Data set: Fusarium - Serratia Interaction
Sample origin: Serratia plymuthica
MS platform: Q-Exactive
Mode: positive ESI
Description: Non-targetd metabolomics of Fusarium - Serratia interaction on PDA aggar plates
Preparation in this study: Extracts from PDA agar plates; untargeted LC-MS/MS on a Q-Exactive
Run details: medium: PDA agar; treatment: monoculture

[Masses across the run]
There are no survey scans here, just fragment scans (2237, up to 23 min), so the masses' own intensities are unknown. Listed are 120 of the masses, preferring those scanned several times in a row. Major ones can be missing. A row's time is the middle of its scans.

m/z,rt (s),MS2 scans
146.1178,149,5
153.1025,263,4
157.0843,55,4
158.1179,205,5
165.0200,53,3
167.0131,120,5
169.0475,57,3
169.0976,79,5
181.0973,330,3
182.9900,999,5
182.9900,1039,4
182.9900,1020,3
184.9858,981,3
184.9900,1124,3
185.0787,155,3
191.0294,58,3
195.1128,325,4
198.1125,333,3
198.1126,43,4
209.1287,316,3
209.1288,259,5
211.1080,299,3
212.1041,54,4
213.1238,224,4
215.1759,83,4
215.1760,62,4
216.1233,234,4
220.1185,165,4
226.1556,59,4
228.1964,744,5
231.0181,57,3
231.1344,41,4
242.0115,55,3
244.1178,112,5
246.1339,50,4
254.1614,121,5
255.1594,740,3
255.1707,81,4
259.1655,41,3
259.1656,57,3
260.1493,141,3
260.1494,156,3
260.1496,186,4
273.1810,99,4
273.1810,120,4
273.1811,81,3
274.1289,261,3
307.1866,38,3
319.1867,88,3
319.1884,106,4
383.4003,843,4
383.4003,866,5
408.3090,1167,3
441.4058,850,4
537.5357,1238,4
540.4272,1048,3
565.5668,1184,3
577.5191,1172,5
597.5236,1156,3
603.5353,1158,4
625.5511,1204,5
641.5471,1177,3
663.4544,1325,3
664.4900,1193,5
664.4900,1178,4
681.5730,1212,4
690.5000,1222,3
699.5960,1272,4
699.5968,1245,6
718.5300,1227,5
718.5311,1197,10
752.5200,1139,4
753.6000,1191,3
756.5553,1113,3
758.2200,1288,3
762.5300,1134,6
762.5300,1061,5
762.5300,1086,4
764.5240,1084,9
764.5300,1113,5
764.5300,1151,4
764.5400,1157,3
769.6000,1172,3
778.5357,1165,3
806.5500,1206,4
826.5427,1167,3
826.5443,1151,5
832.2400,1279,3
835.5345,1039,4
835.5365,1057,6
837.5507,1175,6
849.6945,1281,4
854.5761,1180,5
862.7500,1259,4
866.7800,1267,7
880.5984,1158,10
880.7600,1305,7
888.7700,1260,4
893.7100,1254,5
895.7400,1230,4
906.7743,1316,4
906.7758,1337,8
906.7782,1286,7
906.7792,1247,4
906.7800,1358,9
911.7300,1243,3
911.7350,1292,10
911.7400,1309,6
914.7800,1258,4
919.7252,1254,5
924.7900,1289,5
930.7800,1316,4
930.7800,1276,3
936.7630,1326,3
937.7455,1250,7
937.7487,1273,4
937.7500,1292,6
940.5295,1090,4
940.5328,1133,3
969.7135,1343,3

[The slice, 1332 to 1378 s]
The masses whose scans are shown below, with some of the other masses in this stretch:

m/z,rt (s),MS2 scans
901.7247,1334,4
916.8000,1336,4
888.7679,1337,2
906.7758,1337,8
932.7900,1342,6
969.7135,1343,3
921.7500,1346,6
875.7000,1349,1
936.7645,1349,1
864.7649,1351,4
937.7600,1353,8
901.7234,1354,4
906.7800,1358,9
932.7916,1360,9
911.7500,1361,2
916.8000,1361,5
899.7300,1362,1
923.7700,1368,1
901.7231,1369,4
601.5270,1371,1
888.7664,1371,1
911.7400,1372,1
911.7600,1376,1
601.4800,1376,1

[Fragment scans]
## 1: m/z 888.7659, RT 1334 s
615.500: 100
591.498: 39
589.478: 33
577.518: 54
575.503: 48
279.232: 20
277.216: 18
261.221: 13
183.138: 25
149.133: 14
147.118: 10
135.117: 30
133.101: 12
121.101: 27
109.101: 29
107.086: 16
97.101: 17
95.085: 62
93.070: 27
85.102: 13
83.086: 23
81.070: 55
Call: Tentative composition C55H102NO7+.
Peak assignments:
  m/z 81.070 C6H9+
  m/z 83.086 C6H11+
  m/z 85.102 C6H13+
  m/z 93.070 C7H9+
  m/z 95.085 C7H11+
  m/z 97.101 C7H13+
  m/z 107.086 C8H11+
  m/z 109.101 C8H13+
  m/z 121.101 C9H13+
  m/z 133.101 C10H13+
  m/z 135.117 C10H15+
  m/z 147.118 C11H15+
  m/z 149.133 C11H17+
  m/z 183.138 C11H19O2+
  m/z 261.221 C18H29O+
  m/z 277.216 C18H29O2+
  m/z 279.232 C18H31O2+
  m/z 575.503 C37H67O4+
  m/z 577.518 C37H69O4+
  m/z 591.498 C37H67O5+
  m/z 615.500 C39H67O5+

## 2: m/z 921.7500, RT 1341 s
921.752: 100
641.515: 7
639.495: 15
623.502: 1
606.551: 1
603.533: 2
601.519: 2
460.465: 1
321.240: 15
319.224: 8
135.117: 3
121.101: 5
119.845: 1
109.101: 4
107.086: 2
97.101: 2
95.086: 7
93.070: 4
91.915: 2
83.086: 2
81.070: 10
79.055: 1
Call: Tentative composition C57H102NaO7+.
Peak assignments:
  m/z 79.055 C6H7+
  m/z 81.070 C6H9+
  m/z 83.086 C6H11+
  m/z 93.070 C7H9+
  m/z 95.086 C7H11+
  m/z 97.101 C7H13+
  m/z 107.086 C8H11+
  m/z 109.101 C8H13+
  m/z 121.101 C9H13+
  m/z 135.117 C10H15+
  m/z 319.224 C18H32NaO3+
  m/z 321.240 C18H34NaO3+
  m/z 921.752 C57H102NaO7+ (precursor)

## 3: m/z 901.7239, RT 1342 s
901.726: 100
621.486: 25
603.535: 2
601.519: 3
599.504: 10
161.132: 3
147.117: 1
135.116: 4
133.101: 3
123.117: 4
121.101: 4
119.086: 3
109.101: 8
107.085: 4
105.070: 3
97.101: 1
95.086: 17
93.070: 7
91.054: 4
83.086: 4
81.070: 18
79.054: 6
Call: Tentative composition C57H98NaO6+.
Peak assignments:
  m/z 79.054 C6H7+
  m/z 81.070 C6H9+
  m/z 83.086 C6H11+
  m/z 91.054 C7H7+
  m/z 93.070 C7H9+
  m/z 95.086 C7H11+
  m/z 97.101 C7H13+
  m/z 105.070 C8H9+
  m/z 107.085 C8H11+
  m/z 109.101 C8H13+
  m/z 119.086 C9H11+
  m/z 121.101 C9H13+
  m/z 123.117 C9H15+
  m/z 133.101 C10H13+
  m/z 135.116 C10H15+
  m/z 147.117 C11H15+
  m/z 161.132 C12H17+
  m/z 901.726 C57H98NaO6+ (precursor)

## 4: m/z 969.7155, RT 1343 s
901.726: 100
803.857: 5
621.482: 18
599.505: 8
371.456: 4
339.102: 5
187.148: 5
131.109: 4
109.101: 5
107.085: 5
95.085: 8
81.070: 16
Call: Fragments with one fitting formula: 109.101 C8H13+, 107.085 C8H11+, 95.085 C7H11+, 81.070 C6H9+. No confident formula. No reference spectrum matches.

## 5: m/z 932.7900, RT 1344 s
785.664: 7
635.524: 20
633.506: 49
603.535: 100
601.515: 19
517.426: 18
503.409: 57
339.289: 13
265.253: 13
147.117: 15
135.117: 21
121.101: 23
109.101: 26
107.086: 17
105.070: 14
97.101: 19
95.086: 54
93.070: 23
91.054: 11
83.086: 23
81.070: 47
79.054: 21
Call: Tentative composition C57H106NO8+.
Peak assignments:
  m/z 79.054 C6H7+
  m/z 81.070 C6H9+
  m/z 83.086 C6H11+
  m/z 91.054 C7H7+
  m/z 93.070 C7H9+
  m/z 95.086 C7H11+
  m/z 97.101 C7H13+
  m/z 105.070 C8H9+
  m/z 107.086 C8H11+
  m/z 109.101 C8H13+
  m/z 121.101 C9H13+
  m/z 135.117 C10H15+
  m/z 147.117 C11H15+
  m/z 265.253 C18H33O+
  m/z 339.289 C21H39O3+
  m/z 503.409 C32H55O4+
  m/z 517.426 C33H57O4+
  m/z 603.535 C39H71O4+
  m/z 633.506 C39H69O6+
  m/z 635.524 C39H71O6+
  m/z 785.664 C50H89O6+ loss of C7H17NO2

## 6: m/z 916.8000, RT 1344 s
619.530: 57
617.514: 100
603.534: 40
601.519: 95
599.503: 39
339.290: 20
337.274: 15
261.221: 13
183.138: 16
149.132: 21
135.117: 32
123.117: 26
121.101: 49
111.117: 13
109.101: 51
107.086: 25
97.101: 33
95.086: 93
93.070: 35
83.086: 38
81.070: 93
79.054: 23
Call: Tentative composition C57H106NO7+.
Peak assignments:
  m/z 79.054 C6H7+
  m/z 81.070 C6H9+
  m/z 83.086 C6H11+
  m/z 93.070 C7H9+
  m/z 95.086 C7H11+
  m/z 97.101 C7H13+
  m/z 107.086 C8H11+
  m/z 109.101 C8H13+
  m/z 111.117 C8H15+
  m/z 121.101 C9H13+
  m/z 123.117 C9H15+
  m/z 135.117 C10H15+
  m/z 149.132 C11H17+
  m/z 183.138 C11H19O2+
  m/z 261.221 C18H29O+
  m/z 337.274 C21H37O3+
  m/z 339.290 C21H39O3+
  m/z 599.503 C39H67O4+
  m/z 601.519 C39H69O4+
  m/z 603.534 C39H71O4+
  m/z 617.514 C39H69O5+
  m/z 619.530 C39H71O5+

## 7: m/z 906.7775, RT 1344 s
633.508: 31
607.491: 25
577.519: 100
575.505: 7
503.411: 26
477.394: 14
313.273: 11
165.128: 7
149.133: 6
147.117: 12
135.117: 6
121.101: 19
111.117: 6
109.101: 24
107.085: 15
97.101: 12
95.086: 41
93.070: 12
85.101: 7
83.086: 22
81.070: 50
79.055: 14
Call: Tentative composition C55H104NO8+.
Peak assignments:
  m/z 79.055 C6H7+
  m/z 81.070 C6H9+
  m/z 83.086 C6H11+
  m/z 85.101 C6H13+
  m/z 93.070 C7H9+
  m/z 95.086 C7H11+
  m/z 97.101 C7H13+
  m/z 107.085 C8H11+
  m/z 109.101 C8H13+
  m/z 111.117 C8H15+
  m/z 121.101 C9H13+
  m/z 135.117 C10H15+
  m/z 147.117 C11H15+
  m/z 149.133 C11H17+
  m/z 165.128 C11H17O+
  m/z 313.273 C19H37O3+
  m/z 477.394 C30H53O4+
  m/z 503.411 C32H55O4+
  m/z 575.505 C37H67O4+
  m/z 577.519 C37H69O4+
  m/z 607.491 C37H67O6+
  m/z 633.508 C39H69O6+

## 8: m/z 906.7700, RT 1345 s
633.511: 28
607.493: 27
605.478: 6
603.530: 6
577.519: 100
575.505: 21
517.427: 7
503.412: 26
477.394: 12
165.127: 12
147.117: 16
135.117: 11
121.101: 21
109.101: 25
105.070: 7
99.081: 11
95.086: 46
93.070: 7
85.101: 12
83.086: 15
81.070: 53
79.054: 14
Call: Tentative composition C55H104NO8+.
Peak assignments:
  m/z 79.054 C6H7+
  m/z 81.070 C6H9+
  m/z 83.086 C6H11+
  m/z 85.101 C6H13+
  m/z 93.070 C7H9+
  m/z 95.086 C7H11+
  m/z 99.081 C6H11O+
  m/z 105.070 C8H9+
  m/z 109.101 C8H13+
  m/z 121.101 C9H13+
  m/z 135.117 C10H15+
  m/z 147.117 C11H15+
  m/z 165.127 C11H17O+
  m/z 477.394 C30H53O4+
  m/z 503.412 C32H55O4+
  m/z 517.427 C33H57O4+
  m/z 575.505 C37H67O4+
  m/z 577.519 C37H69O4+
  m/z 605.478 C37H65O6+
  m/z 607.493 C37H67O6+
  m/z 633.511 C39H69O6+

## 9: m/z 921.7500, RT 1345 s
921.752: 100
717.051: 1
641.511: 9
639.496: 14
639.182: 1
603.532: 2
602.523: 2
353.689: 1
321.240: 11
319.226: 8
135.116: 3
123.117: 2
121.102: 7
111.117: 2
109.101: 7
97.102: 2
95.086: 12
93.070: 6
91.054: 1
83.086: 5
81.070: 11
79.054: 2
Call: Tentative composition C57H102NaO7+.
Peak assignments:
  m/z 79.054 C6H7+
  m/z 81.070 C6H9+
  m/z 83.086 C6H11+
  m/z 91.054 C7H7+
  m/z 93.070 C7H9+
  m/z 95.086 C7H11+
  m/z 97.102 C7H13+
  m/z 109.101 C8H13+
  m/z 111.117 C8H15+
  m/z 121.102 C9H13+
  m/z 123.117 C9H15+
  m/z 321.240 C18H34NaO3+
  m/z 921.752 C57H102NaO7+ (precursor)

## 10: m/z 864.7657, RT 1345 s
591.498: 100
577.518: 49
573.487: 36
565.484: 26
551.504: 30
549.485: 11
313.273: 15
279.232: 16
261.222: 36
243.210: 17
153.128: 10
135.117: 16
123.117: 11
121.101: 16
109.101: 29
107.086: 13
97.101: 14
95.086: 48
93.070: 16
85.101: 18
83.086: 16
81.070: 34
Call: Tentative composition C53H102NO7+.
Peak assignments:
  m/z 81.070 C6H9+
  m/z 83.086 C6H11+
  m/z 85.101 C6H13+
  m/z 93.070 C7H9+
  m/z 95.086 C7H11+
  m/z 97.101 C7H13+
  m/z 107.086 C8H11+
  m/z 109.101 C8H13+
  m/z 121.101 C9H13+
  m/z 123.117 C9H15+
  m/z 135.117 C10H15+
  m/z 153.128 C10H17O+
  m/z 243.210 C18H27+
  m/z 261.222 C18H29O+
  m/z 279.232 C18H31O2+
  m/z 313.273 C19H37O3+
  m/z 549.485 C35H65O4+
  m/z 551.504 C35H67O4+
  m/z 565.484 C35H65O5+
  m/z 577.518 C37H69O4+
  m/z 591.498 C37H67O5+

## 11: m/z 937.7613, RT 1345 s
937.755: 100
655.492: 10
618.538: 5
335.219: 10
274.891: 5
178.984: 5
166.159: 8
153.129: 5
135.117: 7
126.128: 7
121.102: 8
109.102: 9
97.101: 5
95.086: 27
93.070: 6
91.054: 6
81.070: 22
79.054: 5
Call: Fragments with one fitting formula: 166.159 C11H20N+, 135.117 C10H15+, 126.128 C8H16N+, 121.102 C9H13+, 109.102 C8H13+, 97.101 C7H13+, 95.086 C7H11+, 93.070 C7H9+, 91.054 C7H7+, 81.070 C6H9+, 79.054 C6H7+. No confident formula. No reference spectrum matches.

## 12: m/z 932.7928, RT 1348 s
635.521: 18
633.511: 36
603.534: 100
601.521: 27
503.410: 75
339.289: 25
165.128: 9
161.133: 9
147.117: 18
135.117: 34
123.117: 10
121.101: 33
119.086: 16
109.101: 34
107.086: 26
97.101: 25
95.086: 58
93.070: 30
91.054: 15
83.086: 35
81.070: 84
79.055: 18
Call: Tentative composition C57H106NO8+.
Peak assignments:
  m/z 79.055 C6H7+
  m/z 81.070 C6H9+
  m/z 83.086 C6H11+
  m/z 91.054 C7H7+
  m/z 93.070 C7H9+
  m/z 95.086 C7H11+
  m/z 97.101 C7H13+
  m/z 107.086 C8H11+
  m/z 109.101 C8H13+
  m/z 119.086 C9H11+
  m/z 121.101 C9H13+
  m/z 123.117 C9H15+
  m/z 135.117 C10H15+
  m/z 147.117 C11H15+
  m/z 161.133 C12H17+
  m/z 165.128 C11H17O+
  m/z 339.289 C21H39O3+
  m/z 503.410 C32H55O4+
  m/z 601.521 C39H69O4+
  m/z 603.534 C39H71O4+
  m/z 633.511 C39H69O6+

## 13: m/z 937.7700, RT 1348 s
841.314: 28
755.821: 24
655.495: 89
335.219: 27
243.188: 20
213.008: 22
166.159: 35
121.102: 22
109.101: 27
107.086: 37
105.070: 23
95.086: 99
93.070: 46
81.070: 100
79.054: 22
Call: Fragments with one fitting formula: 166.159 C11H20N+, 121.102 C9H13+, 109.101 C8H13+, 107.086 C8H11+, 105.070 C8H9+, 95.086 C7H11+, 93.070 C7H9+, 81.070 C6H9+, 79.054 C6H7+. No confident formula. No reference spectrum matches.

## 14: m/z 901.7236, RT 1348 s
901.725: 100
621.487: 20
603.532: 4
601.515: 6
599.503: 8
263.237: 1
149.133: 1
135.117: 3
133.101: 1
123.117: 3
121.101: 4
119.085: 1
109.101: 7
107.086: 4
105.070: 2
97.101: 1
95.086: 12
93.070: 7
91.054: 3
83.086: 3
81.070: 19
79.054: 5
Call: Tentative composition C57H98NaO6+.
Peak assignments:
  m/z 79.054 C6H7+
  m/z 81.070 C6H9+
  m/z 83.086 C6H11+
  m/z 91.054 C7H7+
  m/z 93.070 C7H9+
  m/z 95.086 C7H11+
  m/z 97.101 C7H13+
  m/z 105.070 C8H9+
  m/z 107.086 C8H11+
  m/z 109.101 C8H13+
  m/z 119.085 C9H11+
  m/z 121.101 C9H13+
  m/z 123.117 C9H15+
  m/z 133.101 C10H13+
  m/z 135.117 C10H15+
  m/z 149.133 C11H17+
  m/z 263.237 C18H31O+
  m/z 601.515 C37H70NaO4+
  m/z 901.725 C57H98NaO6+ (precursor)

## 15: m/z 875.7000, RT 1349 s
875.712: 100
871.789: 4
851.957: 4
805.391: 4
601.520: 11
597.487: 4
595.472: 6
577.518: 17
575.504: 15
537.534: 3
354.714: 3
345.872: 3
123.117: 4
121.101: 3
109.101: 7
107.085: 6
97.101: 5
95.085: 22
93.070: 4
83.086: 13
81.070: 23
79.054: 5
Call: Fragments with one fitting formula: 123.117 C9H15+, 121.101 C9H13+, 109.101 C8H13+, 107.085 C8H11+, 97.101 C7H13+, 95.085 C7H11+, 93.070 C7H9+, 83.086 C6H11+, 81.070 C6H9+, 79.054 C6H7+. No confident formula. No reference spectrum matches.

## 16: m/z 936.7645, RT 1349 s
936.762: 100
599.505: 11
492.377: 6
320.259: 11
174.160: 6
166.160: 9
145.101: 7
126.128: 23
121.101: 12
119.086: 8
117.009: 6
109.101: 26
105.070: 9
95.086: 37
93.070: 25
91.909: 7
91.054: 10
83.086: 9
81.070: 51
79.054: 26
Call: Tentative composition C57H103NNaO7+. Another ion of the same compound would help confirm this.
Peak assignments:
  m/z 79.054 C6H7+
  m/z 81.070 C6H9+
  m/z 83.086 C6H11+
  m/z 91.054 C7H7+
  m/z 93.070 C7H9+
  m/z 95.086 C7H11+
  m/z 105.070 C8H9+
  m/z 109.101 C8H13+
  m/z 119.086 C9H11+
  m/z 121.101 C9H13+
  m/z 126.128 C8H16N+
  m/z 145.101 C11H13+
  m/z 166.160 C11H20N+
  m/z 320.259 C20H34NO2+
  m/z 936.762 C57H103NNaO7+ (precursor)

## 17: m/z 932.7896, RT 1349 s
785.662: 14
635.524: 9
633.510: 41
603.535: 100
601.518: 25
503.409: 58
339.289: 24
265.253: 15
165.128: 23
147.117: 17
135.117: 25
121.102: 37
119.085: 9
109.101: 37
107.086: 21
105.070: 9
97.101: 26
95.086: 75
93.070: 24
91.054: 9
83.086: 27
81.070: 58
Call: Tentative composition C57H106NO8+.
Peak assignments:
  m/z 81.070 C6H9+
  m/z 83.086 C6H11+
  m/z 91.054 C7H7+
  m/z 93.070 C7H9+
  m/z 95.086 C7H11+
  m/z 97.101 C7H13+
  m/z 105.070 C8H9+
  m/z 107.086 C8H11+
  m/z 109.101 C8H13+
  m/z 119.085 C9H11+
  m/z 121.102 C9H13+
  m/z 135.117 C10H15+
  m/z 147.117 C11H15+
  m/z 165.128 C11H17O+
  m/z 265.253 C18H33O+
  m/z 339.289 C21H39O3+
  m/z 503.409 C32H55O4+
  m/z 601.518 C39H69O4+
  m/z 603.535 C39H71O4+
  m/z 633.510 C39H69O6+
  m/z 635.524 C39H71O6+
  m/z 785.662 C50H89O6+ loss of C7H17NO2

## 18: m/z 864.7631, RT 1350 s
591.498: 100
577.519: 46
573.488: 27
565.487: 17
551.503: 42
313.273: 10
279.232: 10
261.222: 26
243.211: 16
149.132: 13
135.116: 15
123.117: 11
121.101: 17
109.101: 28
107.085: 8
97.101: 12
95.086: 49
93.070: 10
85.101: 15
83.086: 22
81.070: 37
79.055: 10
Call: Tentative composition C53H102NO7+.
Peak assignments:
  m/z 79.055 C6H7+
  m/z 81.070 C6H9+
  m/z 83.086 C6H11+
  m/z 85.101 C6H13+
  m/z 93.070 C7H9+
  m/z 95.086 C7H11+
  m/z 97.101 C7H13+
  m/z 107.085 C8H11+
  m/z 109.101 C8H13+
  m/z 121.101 C9H13+
  m/z 123.117 C9H15+
  m/z 135.116 C10H15+
  m/z 149.132 C11H17+
  m/z 243.211 C18H27+
  m/z 261.222 C18H29O+
  m/z 279.232 C18H31O2+
  m/z 313.273 C19H37O3+
  m/z 551.503 C35H67O4+
  m/z 565.487 C35H65O5+
  m/z 577.519 C37H69O4+
  m/z 591.498 C37H67O5+

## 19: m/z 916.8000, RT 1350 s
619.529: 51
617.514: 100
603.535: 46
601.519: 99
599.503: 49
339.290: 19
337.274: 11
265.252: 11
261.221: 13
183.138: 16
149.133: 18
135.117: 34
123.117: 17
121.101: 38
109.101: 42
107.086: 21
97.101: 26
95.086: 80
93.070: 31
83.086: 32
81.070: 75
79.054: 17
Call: Tentative composition C57H106NO7+.
Peak assignments:
  m/z 79.054 C6H7+
  m/z 81.070 C6H9+
  m/z 83.086 C6H11+
  m/z 93.070 C7H9+
  m/z 95.086 C7H11+
  m/z 97.101 C7H13+
  m/z 107.086 C8H11+
  m/z 109.101 C8H13+
  m/z 121.101 C9H13+
  m/z 123.117 C9H15+
  m/z 135.117 C10H15+
  m/z 149.133 C11H17+
  m/z 183.138 C11H19O2+
  m/z 261.221 C18H29O+
  m/z 265.252 C18H33O+
  m/z 337.274 C21H37O3+
  m/z 339.290 C21H39O3+
  m/z 599.503 C39H67O4+
  m/z 601.519 C39H69O4+
  m/z 603.535 C39H71O4+
  m/z 617.514 C39H69O5+
  m/z 619.529 C39H71O5+

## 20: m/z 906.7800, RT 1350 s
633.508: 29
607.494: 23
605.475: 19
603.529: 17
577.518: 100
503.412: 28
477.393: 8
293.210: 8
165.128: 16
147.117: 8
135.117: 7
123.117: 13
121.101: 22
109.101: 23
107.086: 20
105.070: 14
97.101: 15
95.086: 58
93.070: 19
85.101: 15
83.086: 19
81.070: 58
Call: Tentative composition C55H104NO8+.
Peak assignments:
  m/z 81.070 C6H9+
  m/z 83.086 C6H11+
  m/z 85.101 C6H13+
  m/z 93.070 C7H9+
  m/z 95.086 C7H11+
  m/z 97.101 C7H13+
  m/z 105.070 C8H9+
  m/z 107.086 C8H11+
  m/z 109.101 C8H13+
  m/z 121.101 C9H13+
  m/z 123.117 C9H15+
  m/z 135.117 C10H15+
  m/z 147.117 C11H15+
  m/z 165.128 C11H17O+
  m/z 293.210 C18H29O3+
  m/z 477.393 C30H53O4+
  m/z 503.412 C32H55O4+
  m/z 577.518 C37H69O4+
  m/z 605.475 C37H65O6+
  m/z 607.494 C37H67O6+
  m/z 633.508 C39H69O6+

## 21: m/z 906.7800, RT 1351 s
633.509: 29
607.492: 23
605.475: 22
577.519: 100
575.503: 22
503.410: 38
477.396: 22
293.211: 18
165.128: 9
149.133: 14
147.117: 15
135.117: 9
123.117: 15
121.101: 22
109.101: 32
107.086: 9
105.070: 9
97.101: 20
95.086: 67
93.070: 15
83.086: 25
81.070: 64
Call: Tentative composition C55H104NO8+.
Peak assignments:
  m/z 81.070 C6H9+
  m/z 83.086 C6H11+
  m/z 93.070 C7H9+
  m/z 95.086 C7H11+
  m/z 97.101 C7H13+
  m/z 105.070 C8H9+
  m/z 107.086 C8H11+
  m/z 109.101 C8H13+
  m/z 121.101 C9H13+
  m/z 123.117 C9H15+
  m/z 135.117 C10H15+
  m/z 147.117 C11H15+
  m/z 149.133 C11H17+
  m/z 165.128 C11H17O+
  m/z 293.211 C18H29O3+
  m/z 477.396 C30H53O4+
  m/z 503.410 C32H55O4+
  m/z 575.503 C37H67O4+
  m/z 577.519 C37H69O4+
  m/z 605.475 C37H65O6+
  m/z 607.492 C37H67O6+
  m/z 633.509 C39H69O6+

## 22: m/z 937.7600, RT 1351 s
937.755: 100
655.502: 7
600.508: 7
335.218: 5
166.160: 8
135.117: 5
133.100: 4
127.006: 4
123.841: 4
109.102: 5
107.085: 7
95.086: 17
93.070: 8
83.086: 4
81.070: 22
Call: Fragments with one fitting formula: 166.160 C11H20N+, 135.117 C10H15+, 109.102 C8H13+, 107.085 C8H11+, 95.086 C7H11+, 93.070 C7H9+, 83.086 C6H11+, 81.070 C6H9+. No confident formula. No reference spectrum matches.

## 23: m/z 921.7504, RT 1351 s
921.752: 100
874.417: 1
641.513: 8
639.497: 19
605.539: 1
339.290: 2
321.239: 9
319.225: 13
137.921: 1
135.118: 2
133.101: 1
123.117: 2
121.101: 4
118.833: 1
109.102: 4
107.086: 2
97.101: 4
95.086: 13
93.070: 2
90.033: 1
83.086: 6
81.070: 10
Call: Tentative composition C57H102NaO7+.
Peak assignments:
  m/z 81.070 C6H9+
  m/z 83.086 C6H11+
  m/z 93.070 C7H9+
  m/z 95.086 C7H11+
  m/z 97.101 C7H13+
  m/z 107.086 C8H11+
  m/z 109.102 C8H13+
  m/z 121.101 C9H13+
  m/z 123.117 C9H15+
  m/z 133.101 C10H13+
  m/z 135.118 C10H15+
  m/z 319.225 C18H32NaO3+
  m/z 321.239 C18H34NaO3+
  m/z 339.290 C21H39O3+
  m/z 605.539 C35H73O7+
  m/z 921.752 C57H102NaO7+ (precursor)

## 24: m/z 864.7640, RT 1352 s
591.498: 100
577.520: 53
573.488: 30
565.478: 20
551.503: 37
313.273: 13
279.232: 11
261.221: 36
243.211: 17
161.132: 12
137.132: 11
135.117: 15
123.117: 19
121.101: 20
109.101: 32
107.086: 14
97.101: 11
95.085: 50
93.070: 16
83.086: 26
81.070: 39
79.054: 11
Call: Ion formula C53H102NO7+; adduct and structure open. Likely class: Glycerolipids.
Peak assignments:
  m/z 79.054 C6H7+
  m/z 81.070 C6H9+
  m/z 83.086 C6H11+
  m/z 93.070 C7H9+
  m/z 95.085 C7H11+
  m/z 97.101 C7H13+
  m/z 107.086 C8H11+
  m/z 109.101 C8H13+
  m/z 121.101 C9H13+
  m/z 123.117 C9H15+
  m/z 135.117 C10H15+
  m/z 137.132 C10H17+
  m/z 161.132 C12H17+
  m/z 243.211 C18H27+
  m/z 261.221 C18H29O+
  m/z 279.232 C18H31O2+
  m/z 313.273 C19H37O3+
  m/z 551.503 C35H67O4+
  m/z 577.520 C37H69O4+
  m/z 591.498 C37H67O5+

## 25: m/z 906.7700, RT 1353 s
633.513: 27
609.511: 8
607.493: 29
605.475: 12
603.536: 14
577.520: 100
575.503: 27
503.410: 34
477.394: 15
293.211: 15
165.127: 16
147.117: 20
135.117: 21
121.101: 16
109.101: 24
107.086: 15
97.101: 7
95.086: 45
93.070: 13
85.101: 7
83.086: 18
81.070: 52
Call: Tentative composition C55H104NO8+.
Peak assignments:
  m/z 81.070 C6H9+
  m/z 83.086 C6H11+
  m/z 85.101 C6H13+
  m/z 93.070 C7H9+
  m/z 95.086 C7H11+
  m/z 97.101 C7H13+
  m/z 107.086 C8H11+
  m/z 109.101 C8H13+
  m/z 121.101 C9H13+
  m/z 135.117 C10H15+
  m/z 147.117 C11H15+
  m/z 165.127 C11H17O+
  m/z 293.211 C18H29O3+
  m/z 477.394 C30H53O4+
  m/z 503.410 C32H55O4+
  m/z 575.503 C37H67O4+
  m/z 577.520 C37H69O4+
  m/z 603.536 C39H71O4+
  m/z 605.475 C37H65O6+
  m/z 607.493 C37H67O6+
  m/z 609.511 C37H69O6+
  m/z 633.513 C39H69O6+

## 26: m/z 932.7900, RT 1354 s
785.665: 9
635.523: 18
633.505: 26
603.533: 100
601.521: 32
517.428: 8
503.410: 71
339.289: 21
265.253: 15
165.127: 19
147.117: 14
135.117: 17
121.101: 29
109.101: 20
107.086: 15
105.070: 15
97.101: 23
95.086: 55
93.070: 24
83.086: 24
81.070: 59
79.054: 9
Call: Tentative composition C57H106NO8+.
Peak assignments:
  m/z 79.054 C6H7+
  m/z 81.070 C6H9+
  m/z 83.086 C6H11+
  m/z 93.070 C7H9+
  m/z 95.086 C7H11+
  m/z 97.101 C7H13+
  m/z 105.070 C8H9+
  m/z 107.086 C8H11+
  m/z 109.101 C8H13+
  m/z 121.101 C9H13+
  m/z 135.117 C10H15+
  m/z 147.117 C11H15+
  m/z 165.127 C11H17O+
  m/z 265.253 C18H33O+
  m/z 339.289 C21H39O3+
  m/z 503.410 C32H55O4+
  m/z 517.428 C33H57O4+
  m/z 601.521 C39H69O4+
  m/z 603.533 C39H71O4+
  m/z 635.523 C39H71O6+
  m/z 785.665 C50H89O6+ loss of C7H17NO2

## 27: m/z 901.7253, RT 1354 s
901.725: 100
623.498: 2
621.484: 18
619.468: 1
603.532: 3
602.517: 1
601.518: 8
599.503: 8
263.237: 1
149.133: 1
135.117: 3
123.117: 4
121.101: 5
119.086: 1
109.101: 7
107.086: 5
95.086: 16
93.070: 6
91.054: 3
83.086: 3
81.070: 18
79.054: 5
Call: Tentative composition C57H98NaO6+.
Peak assignments:
  m/z 79.054 C6H7+
  m/z 81.070 C6H9+
  m/z 83.086 C6H11+
  m/z 91.054 C7H7+
  m/z 93.070 C7H9+
  m/z 95.086 C7H11+
  m/z 107.086 C8H11+
  m/z 109.101 C8H13+
  m/z 119.086 C9H11+
  m/z 121.101 C9H13+
  m/z 123.117 C9H15+
  m/z 135.117 C10H15+
  m/z 149.133 C11H17+
  m/z 263.237 C18H31O+
  m/z 603.532 C37H72NaO4+
  m/z 619.468 C39H64NaO4+
  m/z 621.484 C39H66NaO4+
  m/z 901.725 C57H98NaO6+ (precursor)

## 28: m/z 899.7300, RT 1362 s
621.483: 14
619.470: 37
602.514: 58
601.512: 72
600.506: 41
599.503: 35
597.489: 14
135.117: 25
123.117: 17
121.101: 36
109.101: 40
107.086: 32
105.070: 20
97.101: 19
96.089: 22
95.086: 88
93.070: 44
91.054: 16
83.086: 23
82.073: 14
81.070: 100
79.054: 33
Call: Fragments with one fitting formula: 135.117 C10H15+, 123.117 C9H15+, 121.101 C9H13+, 109.101 C8H13+, 107.086 C8H11+, 105.070 C8H9+, 97.101 C7H13+, 95.086 C7H11+, 93.070 C7H9+, 91.054 C7H7+, 83.086 C6H11+, 81.070 C6H9+, 79.054 C6H7+. No confident formula. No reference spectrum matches.

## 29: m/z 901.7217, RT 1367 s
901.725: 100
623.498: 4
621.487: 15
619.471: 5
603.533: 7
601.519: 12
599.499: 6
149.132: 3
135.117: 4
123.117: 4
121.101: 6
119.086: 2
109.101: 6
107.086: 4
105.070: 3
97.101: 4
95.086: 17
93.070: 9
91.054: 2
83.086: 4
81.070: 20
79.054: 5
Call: Likely formula C57H98O6 ([M+Na]+, ion C57H98NaO6+). Likely class: Glycerolipids.
Peak assignments:
  m/z 79.054 C6H7+
  m/z 81.070 C6H9+
  m/z 83.086 C6H11+
  m/z 91.054 C7H7+
  m/z 93.070 C7H9+
  m/z 95.086 C7H11+
  m/z 97.101 C7H13+
  m/z 105.070 C8H9+
  m/z 107.086 C8H11+
  m/z 109.101 C8H13+
  m/z 119.086 C9H11+
  m/z 121.101 C9H13+
  m/z 123.117 C9H15+
  m/z 135.117 C10H15+
  m/z 149.132 C11H17+
  m/z 599.499 C37H68NaO4+
  m/z 901.725 C57H98NaO6+ (precursor)

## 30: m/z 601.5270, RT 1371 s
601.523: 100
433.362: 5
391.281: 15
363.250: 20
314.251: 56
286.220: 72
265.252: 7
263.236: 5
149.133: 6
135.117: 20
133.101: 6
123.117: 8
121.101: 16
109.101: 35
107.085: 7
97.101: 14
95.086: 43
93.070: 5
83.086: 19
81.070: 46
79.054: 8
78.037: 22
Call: Fragments with one fitting formula: 149.133 C11H17+, 135.117 C10H15+, 133.101 C10H13+, 123.117 C9H15+, 121.101 C9H13+, 109.101 C8H13+, 107.085 C8H11+, 97.101 C7H13+, 95.086 C7H11+, 93.070 C7H9+, 83.086 C6H11+, 81.070 C6H9+, 79.054 C6H7+. No confident formula. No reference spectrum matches.

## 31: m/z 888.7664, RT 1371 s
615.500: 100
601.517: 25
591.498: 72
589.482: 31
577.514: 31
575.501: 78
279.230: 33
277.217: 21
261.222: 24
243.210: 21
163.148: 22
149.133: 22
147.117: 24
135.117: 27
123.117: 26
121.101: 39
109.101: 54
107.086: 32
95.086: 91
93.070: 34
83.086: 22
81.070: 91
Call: Tentative composition C55H102NO7+.
Peak assignments:
  m/z 81.070 C6H9+
  m/z 83.086 C6H11+
  m/z 93.070 C7H9+
  m/z 95.086 C7H11+
  m/z 107.086 C8H11+
  m/z 109.101 C8H13+
  m/z 121.101 C9H13+
  m/z 123.117 C9H15+
  m/z 135.117 C10H15+
  m/z 147.117 C11H15+
  m/z 149.133 C11H17+
  m/z 163.148 C12H19+
  m/z 243.210 C18H27+
  m/z 261.222 C18H29O+
  m/z 277.217 C18H29O2+
  m/z 575.501 C37H67O4+
  m/z 589.482 C37H65O5+
  m/z 591.498 C37H67O5+
  m/z 601.517 C39H69O4+
  m/z 615.500 C39H67O5+

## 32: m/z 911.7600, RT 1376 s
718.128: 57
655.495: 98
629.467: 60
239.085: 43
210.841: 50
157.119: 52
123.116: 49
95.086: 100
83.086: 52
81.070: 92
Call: Tentative composition C57H100NO7+. The selected precursor is its M+1 isotope peak.

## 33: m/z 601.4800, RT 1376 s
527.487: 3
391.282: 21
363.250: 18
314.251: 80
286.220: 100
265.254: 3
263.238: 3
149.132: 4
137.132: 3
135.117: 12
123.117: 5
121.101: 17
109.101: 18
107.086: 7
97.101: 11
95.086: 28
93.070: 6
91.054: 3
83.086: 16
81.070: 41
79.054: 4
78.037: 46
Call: Fragments with one fitting formula: 135.117 C10H15+, 123.117 C9H15+, 121.101 C9H13+, 109.101 C8H13+, 107.086 C8H11+, 97.101 C7H13+, 95.086 C7H11+, 93.070 C7H9+, 83.086 C6H11+, 81.070 C6H9+. Ranked ion formulas (unconfirmed): C34H69N2O2S2+, score 0.08. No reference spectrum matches.

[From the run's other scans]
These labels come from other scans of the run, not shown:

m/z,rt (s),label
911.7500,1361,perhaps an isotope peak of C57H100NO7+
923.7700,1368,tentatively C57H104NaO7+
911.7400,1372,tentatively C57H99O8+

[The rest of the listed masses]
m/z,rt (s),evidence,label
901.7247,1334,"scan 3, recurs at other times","tentatively C57H98NaO6+ (perhaps background, or a peak's tail)"
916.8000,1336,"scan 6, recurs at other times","tentatively C57H106NO7+ (perhaps background, or a peak's tail)"
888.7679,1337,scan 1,tentatively C55H102NO7+
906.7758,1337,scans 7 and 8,tentatively C55H104NO8+
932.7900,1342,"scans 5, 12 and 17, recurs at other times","tentatively C57H106NO8+ (perhaps background, or a peak's tail)"
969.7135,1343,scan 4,no label
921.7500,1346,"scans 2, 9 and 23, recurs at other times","tentatively C57H102NaO7+ (perhaps background, or a peak's tail)"
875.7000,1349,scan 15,no label
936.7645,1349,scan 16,tentatively C57H103NNaO7+
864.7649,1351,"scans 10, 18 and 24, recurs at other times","tentatively C53H102NO7+ (perhaps background, or a peak's tail)"
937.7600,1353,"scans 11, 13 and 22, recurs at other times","no label (perhaps background, or a peak's tail)"
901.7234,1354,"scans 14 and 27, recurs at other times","tentatively C57H98NaO6+ (perhaps background, or a peak's tail)"
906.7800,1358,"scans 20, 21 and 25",tentatively C55H104NO8+
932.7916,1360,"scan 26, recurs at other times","tentatively C57H106NO8+ (perhaps background, or a peak's tail)"
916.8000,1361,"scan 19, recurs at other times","tentatively C57H106NO7+ (perhaps background, or a peak's tail)"
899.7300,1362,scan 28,no label
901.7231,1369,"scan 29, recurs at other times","probably C57H98O6 [M+Na]+ (perhaps background, or a peak's tail)"
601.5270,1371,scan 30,no label
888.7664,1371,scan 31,tentatively C55H102NO7+
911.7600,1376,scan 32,perhaps an isotope peak of C57H100NO7+
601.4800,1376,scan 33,no label